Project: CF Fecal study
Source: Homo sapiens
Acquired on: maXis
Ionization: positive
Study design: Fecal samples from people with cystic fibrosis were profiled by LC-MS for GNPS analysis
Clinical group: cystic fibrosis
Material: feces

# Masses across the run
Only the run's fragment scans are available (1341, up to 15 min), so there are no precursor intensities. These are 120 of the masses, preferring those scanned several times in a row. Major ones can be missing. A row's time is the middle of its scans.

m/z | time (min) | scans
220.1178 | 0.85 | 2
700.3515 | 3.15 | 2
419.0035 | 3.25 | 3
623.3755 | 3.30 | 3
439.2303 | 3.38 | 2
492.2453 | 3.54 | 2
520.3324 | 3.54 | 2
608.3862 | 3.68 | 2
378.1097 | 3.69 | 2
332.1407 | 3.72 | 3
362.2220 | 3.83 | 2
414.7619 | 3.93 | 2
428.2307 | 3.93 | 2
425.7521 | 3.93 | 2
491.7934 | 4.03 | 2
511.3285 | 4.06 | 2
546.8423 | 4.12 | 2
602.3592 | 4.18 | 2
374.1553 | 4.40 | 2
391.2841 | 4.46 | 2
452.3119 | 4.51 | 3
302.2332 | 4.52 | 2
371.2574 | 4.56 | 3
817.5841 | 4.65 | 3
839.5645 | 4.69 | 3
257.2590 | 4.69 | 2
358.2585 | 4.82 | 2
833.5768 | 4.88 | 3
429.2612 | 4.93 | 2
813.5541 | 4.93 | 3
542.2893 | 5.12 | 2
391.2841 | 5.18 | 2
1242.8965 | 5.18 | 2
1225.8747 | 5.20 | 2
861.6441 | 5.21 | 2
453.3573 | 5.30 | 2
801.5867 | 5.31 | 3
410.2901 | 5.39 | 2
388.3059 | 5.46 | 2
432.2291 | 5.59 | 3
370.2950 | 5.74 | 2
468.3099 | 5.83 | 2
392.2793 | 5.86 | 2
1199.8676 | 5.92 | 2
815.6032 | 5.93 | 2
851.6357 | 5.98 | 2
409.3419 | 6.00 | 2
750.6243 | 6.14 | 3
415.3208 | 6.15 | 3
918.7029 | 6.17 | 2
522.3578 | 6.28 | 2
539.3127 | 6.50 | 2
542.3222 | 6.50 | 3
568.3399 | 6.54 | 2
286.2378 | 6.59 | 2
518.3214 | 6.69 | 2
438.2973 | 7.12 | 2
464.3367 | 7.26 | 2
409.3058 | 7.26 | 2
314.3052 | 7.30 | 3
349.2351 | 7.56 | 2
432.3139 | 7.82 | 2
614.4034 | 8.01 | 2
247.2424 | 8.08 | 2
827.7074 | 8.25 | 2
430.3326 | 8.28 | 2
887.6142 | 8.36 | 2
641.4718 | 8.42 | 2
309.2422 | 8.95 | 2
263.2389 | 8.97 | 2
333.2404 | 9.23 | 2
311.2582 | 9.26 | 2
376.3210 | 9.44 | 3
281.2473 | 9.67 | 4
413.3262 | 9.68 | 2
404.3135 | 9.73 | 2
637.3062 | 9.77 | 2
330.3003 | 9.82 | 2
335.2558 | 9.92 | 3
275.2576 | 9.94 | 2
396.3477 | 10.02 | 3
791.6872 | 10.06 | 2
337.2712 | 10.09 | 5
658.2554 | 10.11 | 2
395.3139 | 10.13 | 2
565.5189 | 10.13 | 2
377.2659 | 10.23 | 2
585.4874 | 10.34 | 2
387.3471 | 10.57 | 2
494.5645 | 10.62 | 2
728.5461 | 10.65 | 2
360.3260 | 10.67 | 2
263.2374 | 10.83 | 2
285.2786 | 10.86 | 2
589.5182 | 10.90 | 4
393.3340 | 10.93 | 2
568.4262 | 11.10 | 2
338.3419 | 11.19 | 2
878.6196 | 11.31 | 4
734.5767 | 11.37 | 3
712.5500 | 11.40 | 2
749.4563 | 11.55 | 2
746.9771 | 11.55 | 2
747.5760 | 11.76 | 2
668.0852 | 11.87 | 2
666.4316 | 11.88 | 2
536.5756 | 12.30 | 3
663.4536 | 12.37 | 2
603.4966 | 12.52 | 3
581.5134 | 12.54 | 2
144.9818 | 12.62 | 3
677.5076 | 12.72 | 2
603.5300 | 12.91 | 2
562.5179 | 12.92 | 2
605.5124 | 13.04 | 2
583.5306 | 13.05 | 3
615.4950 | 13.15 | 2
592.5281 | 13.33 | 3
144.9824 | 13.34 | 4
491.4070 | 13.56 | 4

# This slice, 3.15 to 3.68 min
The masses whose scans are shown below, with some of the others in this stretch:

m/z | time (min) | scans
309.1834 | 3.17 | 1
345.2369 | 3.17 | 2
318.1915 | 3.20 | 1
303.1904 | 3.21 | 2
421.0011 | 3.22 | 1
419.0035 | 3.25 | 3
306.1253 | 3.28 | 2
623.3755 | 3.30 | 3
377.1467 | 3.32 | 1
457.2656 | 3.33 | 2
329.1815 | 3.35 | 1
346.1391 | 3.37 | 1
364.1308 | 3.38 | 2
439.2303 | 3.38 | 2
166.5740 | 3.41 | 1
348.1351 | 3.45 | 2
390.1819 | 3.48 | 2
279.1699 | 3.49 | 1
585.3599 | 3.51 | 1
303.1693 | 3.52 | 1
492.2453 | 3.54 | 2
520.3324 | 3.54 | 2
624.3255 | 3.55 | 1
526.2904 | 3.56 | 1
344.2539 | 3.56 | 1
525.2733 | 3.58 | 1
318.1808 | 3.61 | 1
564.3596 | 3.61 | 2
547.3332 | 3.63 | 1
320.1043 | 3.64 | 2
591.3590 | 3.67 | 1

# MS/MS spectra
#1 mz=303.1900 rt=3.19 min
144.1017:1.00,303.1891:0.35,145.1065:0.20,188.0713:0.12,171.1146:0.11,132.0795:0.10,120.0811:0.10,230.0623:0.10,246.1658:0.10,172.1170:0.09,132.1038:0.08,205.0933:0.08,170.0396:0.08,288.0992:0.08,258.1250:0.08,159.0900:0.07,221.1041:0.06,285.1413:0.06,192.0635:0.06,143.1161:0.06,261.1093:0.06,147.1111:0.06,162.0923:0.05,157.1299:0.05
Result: Ion formula probably C14H27N2O5+. This scan alone may not settle the call. Estimated probability 0.89.
Assigned peaks:
m/z 303.1891 C14H27N2O5+ precursor
m/z 144.1017 C7H14NO2+ (C7H13NO3 lost)
m/z 120.0811 C8H10N+

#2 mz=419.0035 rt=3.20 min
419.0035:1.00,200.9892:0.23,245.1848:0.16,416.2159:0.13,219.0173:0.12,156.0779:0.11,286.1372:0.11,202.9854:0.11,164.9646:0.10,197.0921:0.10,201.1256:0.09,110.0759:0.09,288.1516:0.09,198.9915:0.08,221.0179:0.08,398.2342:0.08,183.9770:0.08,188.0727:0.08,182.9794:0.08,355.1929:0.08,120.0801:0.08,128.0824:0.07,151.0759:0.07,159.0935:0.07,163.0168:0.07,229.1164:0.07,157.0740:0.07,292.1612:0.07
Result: By mass alone: 151.0759 C9H11O2+, 120.0801 C8H10N+. Commonly read as 120.0801 (phenylalanine immonium), though other structures fit.

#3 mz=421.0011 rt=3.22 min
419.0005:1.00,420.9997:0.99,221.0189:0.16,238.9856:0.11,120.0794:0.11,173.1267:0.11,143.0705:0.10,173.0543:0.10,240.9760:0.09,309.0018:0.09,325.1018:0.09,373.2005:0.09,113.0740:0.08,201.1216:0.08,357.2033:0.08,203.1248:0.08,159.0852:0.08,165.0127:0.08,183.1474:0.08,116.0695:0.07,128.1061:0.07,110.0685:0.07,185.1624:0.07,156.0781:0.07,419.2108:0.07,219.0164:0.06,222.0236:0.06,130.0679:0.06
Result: By mass alone: 143.0705 C7H11O3+, 116.0695 C5H10NO2+.

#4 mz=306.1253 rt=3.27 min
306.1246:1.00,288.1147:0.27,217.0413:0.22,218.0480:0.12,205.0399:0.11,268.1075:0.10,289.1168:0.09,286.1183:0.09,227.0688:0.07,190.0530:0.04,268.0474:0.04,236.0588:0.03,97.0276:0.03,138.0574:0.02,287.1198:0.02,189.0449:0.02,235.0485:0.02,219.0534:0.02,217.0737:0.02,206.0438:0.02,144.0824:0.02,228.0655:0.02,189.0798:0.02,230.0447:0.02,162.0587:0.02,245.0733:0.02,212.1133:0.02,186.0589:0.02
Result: [M+H]+ of C15H16FN3O3, probably NCCNc1cc2c(cc1F)c(=O)c(C(=O)O)cn2C1CC1. Estimated probability 0.70. Class: Quinolines and derivatives.
Chance of each structure for C15H16FN3O3 [M+H]+:
NCCNc1cc2c(cc1F)c(=O)c(C(=O)O)cn2C1CC1: 0.70
not listed: 0.30
Assigned peaks:
m/z 306.1246 C15H17FN3O3+ precursor
m/z 288.1147 C15H15FN3O2+ (H2O lost)
m/z 286.1183 C15H16N3O3+ (HF lost)
m/z 236.0588 C11H9FN2O3+•
m/z 228.0655 C13H10NO3+ (C2H7FN2 lost)
m/z 218.0480 C11H7FN2O2+•
m/z 217.0413 C11H6FN2O2+ (C4H11NO lost)
m/z 205.0399 C10H6FN2O2+ (C5H11NO lost)
m/z 144.0824 C7H11FNO+ (C8H6N2O2 lost)
m/z 97.0276 C5H5O2+

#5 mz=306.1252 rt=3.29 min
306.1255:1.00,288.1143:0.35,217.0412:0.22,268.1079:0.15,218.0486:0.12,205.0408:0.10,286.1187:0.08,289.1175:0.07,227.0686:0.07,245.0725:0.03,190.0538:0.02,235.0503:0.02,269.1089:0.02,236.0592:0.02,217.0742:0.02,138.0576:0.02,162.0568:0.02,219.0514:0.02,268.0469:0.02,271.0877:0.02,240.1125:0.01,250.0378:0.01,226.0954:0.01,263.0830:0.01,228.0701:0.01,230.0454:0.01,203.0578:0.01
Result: [M+H]+ of C15H16FN3O3, probably NCCNc1cc2c(cc1F)c(=O)c(C(=O)O)cn2C1CC1. Estimated probability 0.72. Class: Quinolines and derivatives.
Chance of each structure for C15H16FN3O3 [M+H]+:
NCCNc1cc2c(cc1F)c(=O)c(C(=O)O)cn2C1CC1: 0.72
not listed: 0.28
Assigned peaks:
m/z 306.1255 C15H17FN3O3+ precursor
m/z 288.1143 C15H15FN3O2+ (H2O lost)
m/z 286.1187 C15H16N3O3+ (HF lost)
m/z 271.0877 C15H12FN2O2+ (H2O + NH3 lost)
m/z 245.0725 C13H10FN2O2+ (C2H7NO lost)
m/z 235.0503 C11H8FN2O3+ (C4H9N lost)
m/z 218.0486 C11H7FN2O2+•
m/z 217.0412 C11H6FN2O2+ (C4H11NO lost)
m/z 205.0408 C10H6FN2O2+ (C5H11NO lost)
m/z 162.0568 C6H9FNO3+ (C9H8N2 lost)

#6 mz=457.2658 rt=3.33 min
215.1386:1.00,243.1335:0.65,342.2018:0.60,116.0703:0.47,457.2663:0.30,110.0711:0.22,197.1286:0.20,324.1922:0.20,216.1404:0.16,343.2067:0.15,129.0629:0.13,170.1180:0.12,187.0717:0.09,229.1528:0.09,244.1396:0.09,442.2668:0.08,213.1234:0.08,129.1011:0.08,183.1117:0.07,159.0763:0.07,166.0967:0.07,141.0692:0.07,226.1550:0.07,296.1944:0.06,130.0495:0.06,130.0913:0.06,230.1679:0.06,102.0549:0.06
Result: Likely formula C21H36N4O7 ([M+H]+, ion C21H37N4O7+). Estimated probability 0.84. Class: Carboxylic acids and derivatives.
Chance of each structure for C21H36N4O7 [M+H]+:
CCC(C)C(NC(=O)C(N)CCC(=O)O)C(=O)NC(C(=O)N1CCCC1C(=O)O)C(C)C (in silico): 0.08
CC(C)CC(NC(=O)C(N)CCC(=O)O)C(=O)NC(C(=O)N1CCCC1C(=O)O)C(C)C (in silico): 0.06
not listed: 0.86
Assigned peaks:
m/z 457.2663 C21H37N4O7+ precursor
m/z 342.2018 C16H28N3O5+ (C5H9NO2 lost)
m/z 324.1922 C16H26N3O4+ (C5H11NO3 lost)
m/z 243.1335 C11H19N2O4+
m/z 226.1550 C11H20N3O2+
m/z 215.1386 C10H19N2O3+
m/z 213.1234 C10H17N2O3+
m/z 197.1286 C10H17N2O2+
m/z 187.0717 C7H11N2O4+
m/z 183.1117 C9H15N2O2+
m/z 170.1180 C9H16NO2+
m/z 166.0967 C8H12N3O+
m/z 159.0763 C6H11N2O3+
m/z 141.0692 C11H9+
m/z 130.0495 C5H8NO3+
m/z 129.1011 C6H13N2O+
m/z 116.0703 C5H10NO2+
m/z 110.0711 C5H8N3+
m/z 102.0549 C4H8NO2+

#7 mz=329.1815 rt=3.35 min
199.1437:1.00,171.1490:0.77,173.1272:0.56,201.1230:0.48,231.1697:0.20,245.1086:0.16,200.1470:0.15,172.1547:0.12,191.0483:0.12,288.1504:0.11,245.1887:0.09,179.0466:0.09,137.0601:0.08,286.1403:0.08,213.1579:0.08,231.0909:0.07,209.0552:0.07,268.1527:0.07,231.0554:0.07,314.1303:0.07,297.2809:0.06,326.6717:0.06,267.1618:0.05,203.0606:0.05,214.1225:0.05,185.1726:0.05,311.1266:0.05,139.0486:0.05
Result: Formula candidates: C14H25N4O5+, score 0.09.

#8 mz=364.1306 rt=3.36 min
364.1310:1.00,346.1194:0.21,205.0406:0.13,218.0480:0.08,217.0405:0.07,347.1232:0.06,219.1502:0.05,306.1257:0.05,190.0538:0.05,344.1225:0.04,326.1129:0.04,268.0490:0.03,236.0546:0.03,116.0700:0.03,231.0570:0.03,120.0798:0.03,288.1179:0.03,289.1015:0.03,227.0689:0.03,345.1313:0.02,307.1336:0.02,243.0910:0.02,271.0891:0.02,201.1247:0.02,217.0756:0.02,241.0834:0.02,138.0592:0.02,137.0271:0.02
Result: Likely formula C17H18FN3O5 ([M+H]+, ion C17H19FN3O5+). Estimated probability 0.95. Class: Quinolines and derivatives.
Assigned peaks:
m/z 364.1310 C17H19FN3O5+ precursor
m/z 346.1194 C17H17FN3O4+ (H2O lost)
m/z 345.1313 C17H19N3O5+•
m/z 344.1225 C17H18N3O5+ (HF lost)
m/z 307.1336 C15H18FN3O3+•
m/z 243.0910 C11H14FNO4+•
m/z 236.0546 C11H10NO5+ (C6H9FN2 lost)
m/z 231.0570 C12H8FN2O2+ (C5H11NO3 lost)
m/z 227.0689 C14H11O3+ (C3H8FN3O2 lost)
m/z 205.0406 C10H6FN2O2+ (C7H13NO3 lost)
m/z 190.0538 C10H7FN2O+•
m/z 120.0798 C8H10N+
m/z 116.0700 C5H10NO2+

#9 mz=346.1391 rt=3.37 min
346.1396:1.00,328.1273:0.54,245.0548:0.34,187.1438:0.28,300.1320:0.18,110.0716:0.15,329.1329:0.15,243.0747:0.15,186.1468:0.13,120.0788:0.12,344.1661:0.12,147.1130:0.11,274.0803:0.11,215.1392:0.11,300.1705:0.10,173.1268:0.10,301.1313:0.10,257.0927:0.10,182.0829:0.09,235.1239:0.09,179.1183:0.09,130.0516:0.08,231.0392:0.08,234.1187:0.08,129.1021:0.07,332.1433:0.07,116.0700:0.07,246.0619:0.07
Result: Level 4: C17H19N3O5 | [M+H]+.
Assigned peaks:
m/z 346.1396 C17H20N3O5+ precursor
m/z 328.1273 C17H18N3O4+ (H2O lost)
m/z 300.1320 C16H18N3O3+ (CH2O2 lost)
m/z 274.0803 C13H12N3O4+ (C4H8O lost)
m/z 257.0927 C14H13N2O3+ (C3H7NO2 lost)
m/z 246.0619 C12H10N2O4+•
m/z 245.0548 C12H9N2O4+ (C5H11NO lost)
m/z 243.0747 C13H11N2O3+ (C4H9NO2 lost)
m/z 235.1239 C16H15N2+ (CH5NO5 lost)
m/z 231.0392 C11H7N2O4+ (C6H13NO lost)
m/z 182.0829 C12H10N2+•
m/z 179.1183 C10H15N2O+ (C7H5NO4 lost)
m/z 130.0516 C8H6N2+•
m/z 129.1021 C6H13N2O+
m/z 116.0700 C5H10NO2+
m/z 110.0716 C5H8N3+

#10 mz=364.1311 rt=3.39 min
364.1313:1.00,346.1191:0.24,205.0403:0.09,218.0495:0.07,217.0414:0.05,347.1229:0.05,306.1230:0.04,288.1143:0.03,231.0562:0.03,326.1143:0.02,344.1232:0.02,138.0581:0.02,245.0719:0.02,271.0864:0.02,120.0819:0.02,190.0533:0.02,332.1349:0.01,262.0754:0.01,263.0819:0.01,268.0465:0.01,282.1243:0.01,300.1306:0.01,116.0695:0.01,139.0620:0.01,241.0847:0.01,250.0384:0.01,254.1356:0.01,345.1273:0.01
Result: Likely formula C17H18FN3O5 ([M+H]+, ion C17H19FN3O5+). Estimated probability 0.97. Class: Quinolines and derivatives.
Assigned peaks:
m/z 364.1313 C17H19FN3O5+ precursor
m/z 346.1191 C17H17FN3O4+ (H2O lost)
m/z 344.1232 C17H18N3O5+ (HF lost)
m/z 306.1230 C15H17FN3O3+ (C2H2O2 lost)
m/z 288.1143 C15H15FN3O2+ (C2H4O3 lost)
m/z 271.0864 C15H12FN2O2+ (C2H7NO3 lost)
m/z 241.0847 C15H13O3+ (C2H6FN3O2 lost)
m/z 218.0495 C11H7FN2O2+•
m/z 217.0414 C11H6FN2O2+ (C6H13NO3 lost)
m/z 205.0403 C10H6FN2O2+ (C7H13NO3 lost)
m/z 120.0819 C5H11FNO+
m/z 116.0695 C5H10NO2+

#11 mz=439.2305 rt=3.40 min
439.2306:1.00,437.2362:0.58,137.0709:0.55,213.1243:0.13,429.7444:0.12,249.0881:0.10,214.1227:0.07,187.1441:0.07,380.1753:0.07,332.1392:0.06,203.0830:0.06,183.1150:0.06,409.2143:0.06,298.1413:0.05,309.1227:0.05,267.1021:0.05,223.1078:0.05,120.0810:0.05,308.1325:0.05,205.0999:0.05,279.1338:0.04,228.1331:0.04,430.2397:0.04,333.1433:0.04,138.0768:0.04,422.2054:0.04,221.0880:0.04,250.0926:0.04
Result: By mass alone: 137.0709 C7H9N2O+, 120.0810 C8H10N+.

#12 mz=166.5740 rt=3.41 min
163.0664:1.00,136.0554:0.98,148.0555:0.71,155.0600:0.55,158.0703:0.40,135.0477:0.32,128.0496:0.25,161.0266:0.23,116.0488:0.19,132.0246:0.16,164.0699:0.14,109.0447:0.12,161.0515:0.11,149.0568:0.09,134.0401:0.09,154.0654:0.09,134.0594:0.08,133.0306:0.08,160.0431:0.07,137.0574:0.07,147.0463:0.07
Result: Unassigned.

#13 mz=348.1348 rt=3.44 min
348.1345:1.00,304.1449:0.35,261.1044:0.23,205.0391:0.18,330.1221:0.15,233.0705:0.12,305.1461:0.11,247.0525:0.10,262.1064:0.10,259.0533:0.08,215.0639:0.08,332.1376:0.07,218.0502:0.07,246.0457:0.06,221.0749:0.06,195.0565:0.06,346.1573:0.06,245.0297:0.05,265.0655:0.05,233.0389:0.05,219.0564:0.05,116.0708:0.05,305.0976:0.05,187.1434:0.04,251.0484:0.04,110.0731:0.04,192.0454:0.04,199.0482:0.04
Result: Ion formula probably C17H19FN3O4+. Estimated probability 0.66.
Chance of each structure for C17H18FN3O4 [M+H]+:
Ofloxacin impurity e, CC1COc2c(N3CCNCC3)c(F)cc3c(=O)c(C(=O)O)cn1c23: 0.40
not listed: 0.60
Assigned peaks:
m/z 348.1345 C17H19FN3O4+ precursor
m/z 304.1449 C16H19FN3O2+ (CO2 lost)
m/z 261.1044 C14H14FN2O2+ (C3H5NO2 lost)
m/z 221.0749 C16H10F+
m/z 219.0564 C11H8FN2O2+ (C6H11NO2 lost)
m/z 195.0565 C9H8FN2O2+ (C8H11NO2 lost)
m/z 192.0454 C10H7FNO2+ (C7H12N2O2 lost)
m/z 116.0708 C5H10NO2+

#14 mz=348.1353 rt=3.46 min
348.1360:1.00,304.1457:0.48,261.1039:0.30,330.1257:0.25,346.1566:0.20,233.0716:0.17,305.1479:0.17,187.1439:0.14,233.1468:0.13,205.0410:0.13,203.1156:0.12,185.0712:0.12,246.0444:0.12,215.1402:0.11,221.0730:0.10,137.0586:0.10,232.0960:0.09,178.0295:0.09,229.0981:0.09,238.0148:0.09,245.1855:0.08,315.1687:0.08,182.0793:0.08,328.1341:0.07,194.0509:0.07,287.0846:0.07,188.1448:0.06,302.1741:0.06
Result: Likely formula C17H18FN3O4 ([M+H]+, ion C17H19FN3O4+). Estimated probability 0.90.
Chance of each structure for C17H18FN3O4 [M+H]+:
Ofloxacin impurity e, CC1COc2c(N3CCNCC3)c(F)cc3c(=O)c(C(=O)O)cn1c23: 0.40
CC1COc2c(F)c(N3CCNCC3)cc3c(=O)c(C(=O)O)cn1c23 (in silico): 0.05
not listed: 0.55
Assigned peaks:
m/z 348.1360 C17H19FN3O4+ precursor
m/z 330.1257 C17H17FN3O3+ (H2O lost)
m/z 304.1457 C16H19FN3O2+ (CO2 lost)
m/z 261.1039 C14H14FN2O2+ (C3H5NO2 lost)
m/z 232.0960 C13H14NO3+ (C4H5FN2O lost)
m/z 221.0730 C11H10FN2O2+ (C6H9NO2 lost)
m/z 215.1402 C13H17N3+•
m/z 205.0410 C10H6FN2O2+ (C7H13NO2 lost)
m/z 137.0586 C8H9O2+

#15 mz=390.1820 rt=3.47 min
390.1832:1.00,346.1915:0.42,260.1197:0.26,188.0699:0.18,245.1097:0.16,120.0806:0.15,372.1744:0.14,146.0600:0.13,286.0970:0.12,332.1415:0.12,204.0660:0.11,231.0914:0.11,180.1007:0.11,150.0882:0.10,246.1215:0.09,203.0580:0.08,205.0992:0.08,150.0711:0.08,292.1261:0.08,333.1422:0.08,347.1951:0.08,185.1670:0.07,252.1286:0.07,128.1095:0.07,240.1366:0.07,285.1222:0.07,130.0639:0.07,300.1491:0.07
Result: Neutral losses: CO2 to 346.1915. By mass alone: 120.0806 C8H10N+. Commonly read as 120.0806 (phenylalanine immonium), though other structures fit.

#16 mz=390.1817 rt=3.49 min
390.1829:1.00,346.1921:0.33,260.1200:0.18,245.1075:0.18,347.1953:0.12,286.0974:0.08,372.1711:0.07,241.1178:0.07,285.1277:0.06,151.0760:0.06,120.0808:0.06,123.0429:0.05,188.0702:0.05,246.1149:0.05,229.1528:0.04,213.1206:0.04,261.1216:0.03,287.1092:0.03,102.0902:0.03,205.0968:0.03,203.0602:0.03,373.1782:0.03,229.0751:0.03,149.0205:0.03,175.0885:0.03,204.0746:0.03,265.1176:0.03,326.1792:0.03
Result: Neutral losses: H2O to 372.1711, CO2 to 346.1921. Formula candidates: C20H25FN3O4+, score 0.53. The first would be C20H24FN3O4 as [M+H]+. Under C20H25FN3O4+: peaks explained: 372.1711 C20H23FN3O3+, 346.1921 C19H25FN3O2+, 286.0974 C15H13FN3O2+, 285.1277 C18H18FO2+, 265.1176 C13H17N2O4+, 260.1200 C14H15FN3O+, 241.1178 C11H17N2O4+, 188.0702 C11H10NO2+, 102.0902 C5H12NO+.

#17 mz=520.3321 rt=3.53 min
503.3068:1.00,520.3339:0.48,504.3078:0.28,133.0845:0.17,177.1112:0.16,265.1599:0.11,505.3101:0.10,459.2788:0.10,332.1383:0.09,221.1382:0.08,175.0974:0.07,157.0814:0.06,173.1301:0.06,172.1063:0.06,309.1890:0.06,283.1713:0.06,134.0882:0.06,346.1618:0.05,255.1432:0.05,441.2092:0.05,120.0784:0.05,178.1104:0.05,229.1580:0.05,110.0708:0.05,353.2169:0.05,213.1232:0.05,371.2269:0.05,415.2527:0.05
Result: Ion formula probably C22H50NO12+. This ion alone may not settle the call. Estimated probability 0.89.
Assigned peaks:
m/z 520.3339 C22H50NO12+ precursor
m/z 503.3068 C22H47O12+ (NH3 lost)
m/z 459.2788 C20H43O11+ (C2H7NO lost)
m/z 415.2527 C18H39O10+ (C4H11NO2 lost)
m/z 371.2269 C16H35O9+ (C6H15NO3 lost)
m/z 265.1599 C19H21O+
m/z 255.1432 C10H23O7+
m/z 229.1580 C16H21O+
m/z 221.1382 C10H21O5+
m/z 177.1112 C8H17O4+

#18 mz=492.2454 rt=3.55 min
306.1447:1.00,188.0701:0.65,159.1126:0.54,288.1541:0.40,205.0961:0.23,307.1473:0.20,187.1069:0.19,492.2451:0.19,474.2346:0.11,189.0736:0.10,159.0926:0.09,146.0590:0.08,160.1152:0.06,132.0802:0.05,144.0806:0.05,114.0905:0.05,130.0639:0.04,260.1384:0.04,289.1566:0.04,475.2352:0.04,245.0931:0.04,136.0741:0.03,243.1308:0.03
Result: Likely formula C23H33N5O7 ([M+H]+, ion C23H34N5O7+). Estimated probability 1.00.
Chance of each structure for C23H33N5O7 [M+H]+:
CC(C)C(NC(=O)C(N)CO)C(=O)NC(C(=O)NC(Cc1c[nH]c2ccccc12)C(=O)O)C(C)O (in silico): 0.18
not listed: 0.82
Assigned peaks:
m/z 492.2451 C23H34N5O7+ precursor
m/z 474.2346 C23H32N5O6+ (H2O lost)
m/z 306.1447 C15H20N3O4+ (C8H14N2O3 lost)
m/z 288.1541 C12H22N3O5+
m/z 260.1384 C14H18N3O2+
m/z 245.0931 C13H13N2O3+
m/z 205.0961 C11H13N2O2+
m/z 188.0701 C11H10NO2+
m/z 187.1069 C8H15N2O3+
m/z 159.1126 C7H15N2O2+
m/z 146.0590 C9H8NO+
m/z 144.0806 C10H10N+
m/z 132.0802 C9H10N+
m/z 130.0639 C9H8N+
m/z 114.0905 C6H12NO+

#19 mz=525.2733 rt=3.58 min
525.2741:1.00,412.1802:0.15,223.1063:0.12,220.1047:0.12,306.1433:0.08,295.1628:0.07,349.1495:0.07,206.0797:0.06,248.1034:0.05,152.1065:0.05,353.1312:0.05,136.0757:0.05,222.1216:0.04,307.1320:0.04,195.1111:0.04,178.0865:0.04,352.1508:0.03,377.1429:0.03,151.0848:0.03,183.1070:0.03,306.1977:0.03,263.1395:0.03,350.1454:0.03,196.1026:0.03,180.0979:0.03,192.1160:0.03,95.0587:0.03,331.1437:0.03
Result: By mass alone: 136.0757 C8H10NO+. Commonly read as 136.0757 (tyrosine immonium), though other structures fit.

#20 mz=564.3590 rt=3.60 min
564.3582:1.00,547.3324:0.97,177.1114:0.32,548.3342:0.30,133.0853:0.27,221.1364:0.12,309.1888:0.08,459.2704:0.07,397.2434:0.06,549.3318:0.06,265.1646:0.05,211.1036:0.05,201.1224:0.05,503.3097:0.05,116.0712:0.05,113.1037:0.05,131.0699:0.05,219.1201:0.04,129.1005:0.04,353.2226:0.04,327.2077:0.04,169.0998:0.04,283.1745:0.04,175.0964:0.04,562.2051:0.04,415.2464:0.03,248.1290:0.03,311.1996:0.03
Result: [M+NH4]+ of C24H50O13, probably dodecaethylene glycol, OCCOCCOCCOCCOCCOCCOCCOCCOCCOCCOCCOCCO. Estimated probability 0.79. Class: Organooxygen compounds.
Chance of each structure for C24H50O13 [M+NH4]+:
dodecaethylene glycol, OCCOCCOCCOCCOCCOCCOCCOCCOCCOCCOCCOCCO: 0.79
not listed: 0.21
Assigned peaks:
m/z 564.3582 C24H54NO13+ precursor
m/z 547.3324 C24H51O13+ (NH3 lost)
m/z 309.1888 C14H29O7+ from *CCOCCOCCOCCOCCOCCOCCO
m/z 283.1745 C12H27O7+ from *OCCOCCOCCOCCOCCOCCO
m/z 265.1646 C12H25O6+ from *CCOCCOCCOCCOCCOCCO
m/z 177.1114 C8H17O4+ from *CCOCCOCCOCCO
m/z 133.0853 C6H13O3+ from *CCOCCOCCO
m/z 131.0699 C6H11O3+

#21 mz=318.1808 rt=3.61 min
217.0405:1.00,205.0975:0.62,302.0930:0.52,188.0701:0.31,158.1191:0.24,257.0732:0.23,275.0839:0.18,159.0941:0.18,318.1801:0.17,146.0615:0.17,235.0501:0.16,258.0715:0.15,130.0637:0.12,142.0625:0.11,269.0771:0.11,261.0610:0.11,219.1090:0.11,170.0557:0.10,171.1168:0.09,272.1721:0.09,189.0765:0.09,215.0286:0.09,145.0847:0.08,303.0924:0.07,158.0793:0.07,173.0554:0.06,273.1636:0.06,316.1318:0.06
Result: Ion formula probably C17H24N3O3+. Some main peaks are unassigned, so the spectrum may be mixed.

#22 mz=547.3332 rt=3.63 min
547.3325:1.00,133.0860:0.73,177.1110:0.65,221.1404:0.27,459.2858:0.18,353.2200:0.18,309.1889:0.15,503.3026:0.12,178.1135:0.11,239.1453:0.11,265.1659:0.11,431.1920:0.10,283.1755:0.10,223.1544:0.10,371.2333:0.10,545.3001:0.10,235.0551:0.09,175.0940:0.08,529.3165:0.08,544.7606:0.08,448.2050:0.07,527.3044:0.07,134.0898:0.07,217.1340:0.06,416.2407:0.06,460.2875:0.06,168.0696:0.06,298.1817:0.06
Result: Elutes with scan 20, and together they fit one molecule, C24H50O13, as [M+NH4]+ there and [M+H]+ here. [M+H]+ of C24H50O13, probably dodecaethylene glycol, OCCOCCOCCOCCOCCOCCOCCOCCOCCOCCOCCOCCO. Estimated probability 0.81. Class: Organooxygen compounds.
Chance of each structure for C24H50O13 [M+H]+:
dodecaethylene glycol, OCCOCCOCCOCCOCCOCCOCCOCCOCCOCCOCCOCCO: 0.81
OCCOCCOCCOCCOCCOCCCCOCCOCCOCCOCCOCCOO: 0.08
not listed: 0.11
Assigned peaks:
m/z 547.3325 C24H51O13+ precursor
m/z 503.3026 C22H47O12+ (C2H4O lost)
m/z 309.1889 C14H29O7+ from *CCOCCOCCOCCOCCOCCOCCO
m/z 283.1755 C12H27O7+ from *OCCOCCOCCOCCOCCOCCO
m/z 223.1544 C10H23O5+ from *CCOCCOCCOCCOCCO
m/z 177.1110 C8H17O4+ from *CCOCCOCCOCCO
m/z 133.0860 C6H13O3+ from *CCOCCOCCO

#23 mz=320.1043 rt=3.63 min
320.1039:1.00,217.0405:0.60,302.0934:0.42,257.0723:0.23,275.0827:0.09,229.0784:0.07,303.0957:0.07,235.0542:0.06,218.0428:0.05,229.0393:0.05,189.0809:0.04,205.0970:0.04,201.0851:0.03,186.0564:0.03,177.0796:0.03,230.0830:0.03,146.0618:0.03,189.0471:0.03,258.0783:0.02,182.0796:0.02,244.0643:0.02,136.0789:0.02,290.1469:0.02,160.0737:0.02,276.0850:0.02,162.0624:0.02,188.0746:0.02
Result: [M+H]+ of C15H14FN3O4; best candidate, uncertain: NC(=O)CNc1cc2c(cc1F)c(=O)c(C(=O)O)cn2C1CC1. Estimated probability 0.55. Class: Quinolines and derivatives.
Chance of each structure for C15H14FN3O4 [M+H]+:
NC(=O)CNc1cc2c(cc1F)c(=O)c(C(=O)O)cn2C1CC1: 0.55
not listed: 0.45
Assigned peaks:
m/z 320.1039 C15H15FN3O4+ precursor
m/z 302.0934 C15H13FN3O3+ (H2O lost)
m/z 275.0827 C14H12FN2O3+ (CH3NO lost)
m/z 257.0723 C14H10FN2O2+ (CH5NO2 lost)
m/z 229.0393 C12H6FN2O2+ (C3H9NO2 lost)
m/z 205.0970 C11H13N2O2+ (C4H2FNO2 lost)
m/z 189.0809 C11H10FN2+ (C4H5NO4 lost)
m/z 186.0564 C8H9FNO3+ (C7H6N2O lost)
m/z 146.0618 C6H9FNO2+ (C9H6N2O2 lost)

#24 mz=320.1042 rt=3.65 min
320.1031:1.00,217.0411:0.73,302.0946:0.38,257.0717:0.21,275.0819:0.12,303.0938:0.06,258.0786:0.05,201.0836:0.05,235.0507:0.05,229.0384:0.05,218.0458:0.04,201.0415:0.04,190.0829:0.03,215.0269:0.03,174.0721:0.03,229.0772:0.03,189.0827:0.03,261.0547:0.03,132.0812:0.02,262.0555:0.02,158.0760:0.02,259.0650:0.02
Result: [M+H]+ of C15H14FN3O4; best candidate, uncertain: NC(=O)CNc1cc2c(cc1F)c(=O)c(C(=O)O)cn2C1CC1. Estimated probability 0.55. Class: Quinolines and derivatives.
Chance of each structure for C15H14FN3O4 [M+H]+:
NC(=O)CNc1cc2c(cc1F)c(=O)c(C(=O)O)cn2C1CC1: 0.55
not listed: 0.45
Assigned peaks:
m/z 320.1031 C15H15FN3O4+ precursor
m/z 302.0946 C15H13FN3O3+ (H2O lost)
m/z 275.0819 C14H12FN2O3+ (CH3NO lost)
m/z 257.0717 C14H10FN2O2+ (CH5NO2 lost)
m/z 217.0411 C11H6FN2O2+ (C4H9NO2 lost)

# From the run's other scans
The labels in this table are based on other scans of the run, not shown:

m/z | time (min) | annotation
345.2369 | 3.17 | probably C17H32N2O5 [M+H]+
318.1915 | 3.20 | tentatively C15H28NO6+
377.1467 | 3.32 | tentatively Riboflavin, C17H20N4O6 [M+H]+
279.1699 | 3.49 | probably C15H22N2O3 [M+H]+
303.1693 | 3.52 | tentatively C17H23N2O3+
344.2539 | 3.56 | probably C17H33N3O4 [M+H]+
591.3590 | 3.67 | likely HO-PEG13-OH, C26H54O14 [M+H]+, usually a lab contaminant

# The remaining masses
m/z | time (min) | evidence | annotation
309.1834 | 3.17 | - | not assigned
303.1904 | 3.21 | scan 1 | tentatively C14H27N2O5+
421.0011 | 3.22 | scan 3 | not assigned
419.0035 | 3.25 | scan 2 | not assigned
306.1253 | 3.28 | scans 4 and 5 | likely NCCNc1cc2c(cc1F)c(=O)c(C(=O)O)cn2C1CC1, C15H16FN3O3 [M+H]+
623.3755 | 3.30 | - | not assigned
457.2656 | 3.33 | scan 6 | probably C21H36N4O7 [M+H]+
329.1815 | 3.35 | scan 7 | not assigned
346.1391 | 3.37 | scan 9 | probably C17H19N3O5 [M+H]+
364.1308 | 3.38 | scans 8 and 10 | probably C17H18FN3O5 [M+H]+
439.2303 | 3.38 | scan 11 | not assigned
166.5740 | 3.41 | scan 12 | not assigned
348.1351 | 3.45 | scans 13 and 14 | probably C17H18FN3O4 [M+H]+
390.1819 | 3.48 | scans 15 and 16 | not assigned
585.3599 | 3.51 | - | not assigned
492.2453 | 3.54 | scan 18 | probably C23H33N5O7 [M+H]+
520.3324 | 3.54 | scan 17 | tentatively C22H50NO12+, in a PEG-type series, so probably a contaminant
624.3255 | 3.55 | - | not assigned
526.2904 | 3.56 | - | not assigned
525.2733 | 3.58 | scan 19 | not assigned
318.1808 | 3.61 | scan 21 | tentatively C17H24N3O3+ (the spectrum may be mixed)
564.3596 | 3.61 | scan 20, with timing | probably [M+NH4]+ of the molecule that gives 547.3332 (likely dodecaethylene glycol), usually a lab contaminant
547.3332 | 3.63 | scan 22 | likely dodecaethylene glycol, C24H50O13 [M+H]+, usually a lab contaminant
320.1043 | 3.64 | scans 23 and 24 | tentatively NC(=O)CNc1cc2c(cc1F)c(=O)c(C(=O)O)cn2C1CC1, C15H14FN3O4 [M+H]+

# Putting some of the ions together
- At 3.63 min, 2 masses probably come from one molecule, likely dodecaethylene glycol (C24H50O13), usually a lab contaminant: 547.3332 [M+H]+ and 564.3596 [M+NH4]+.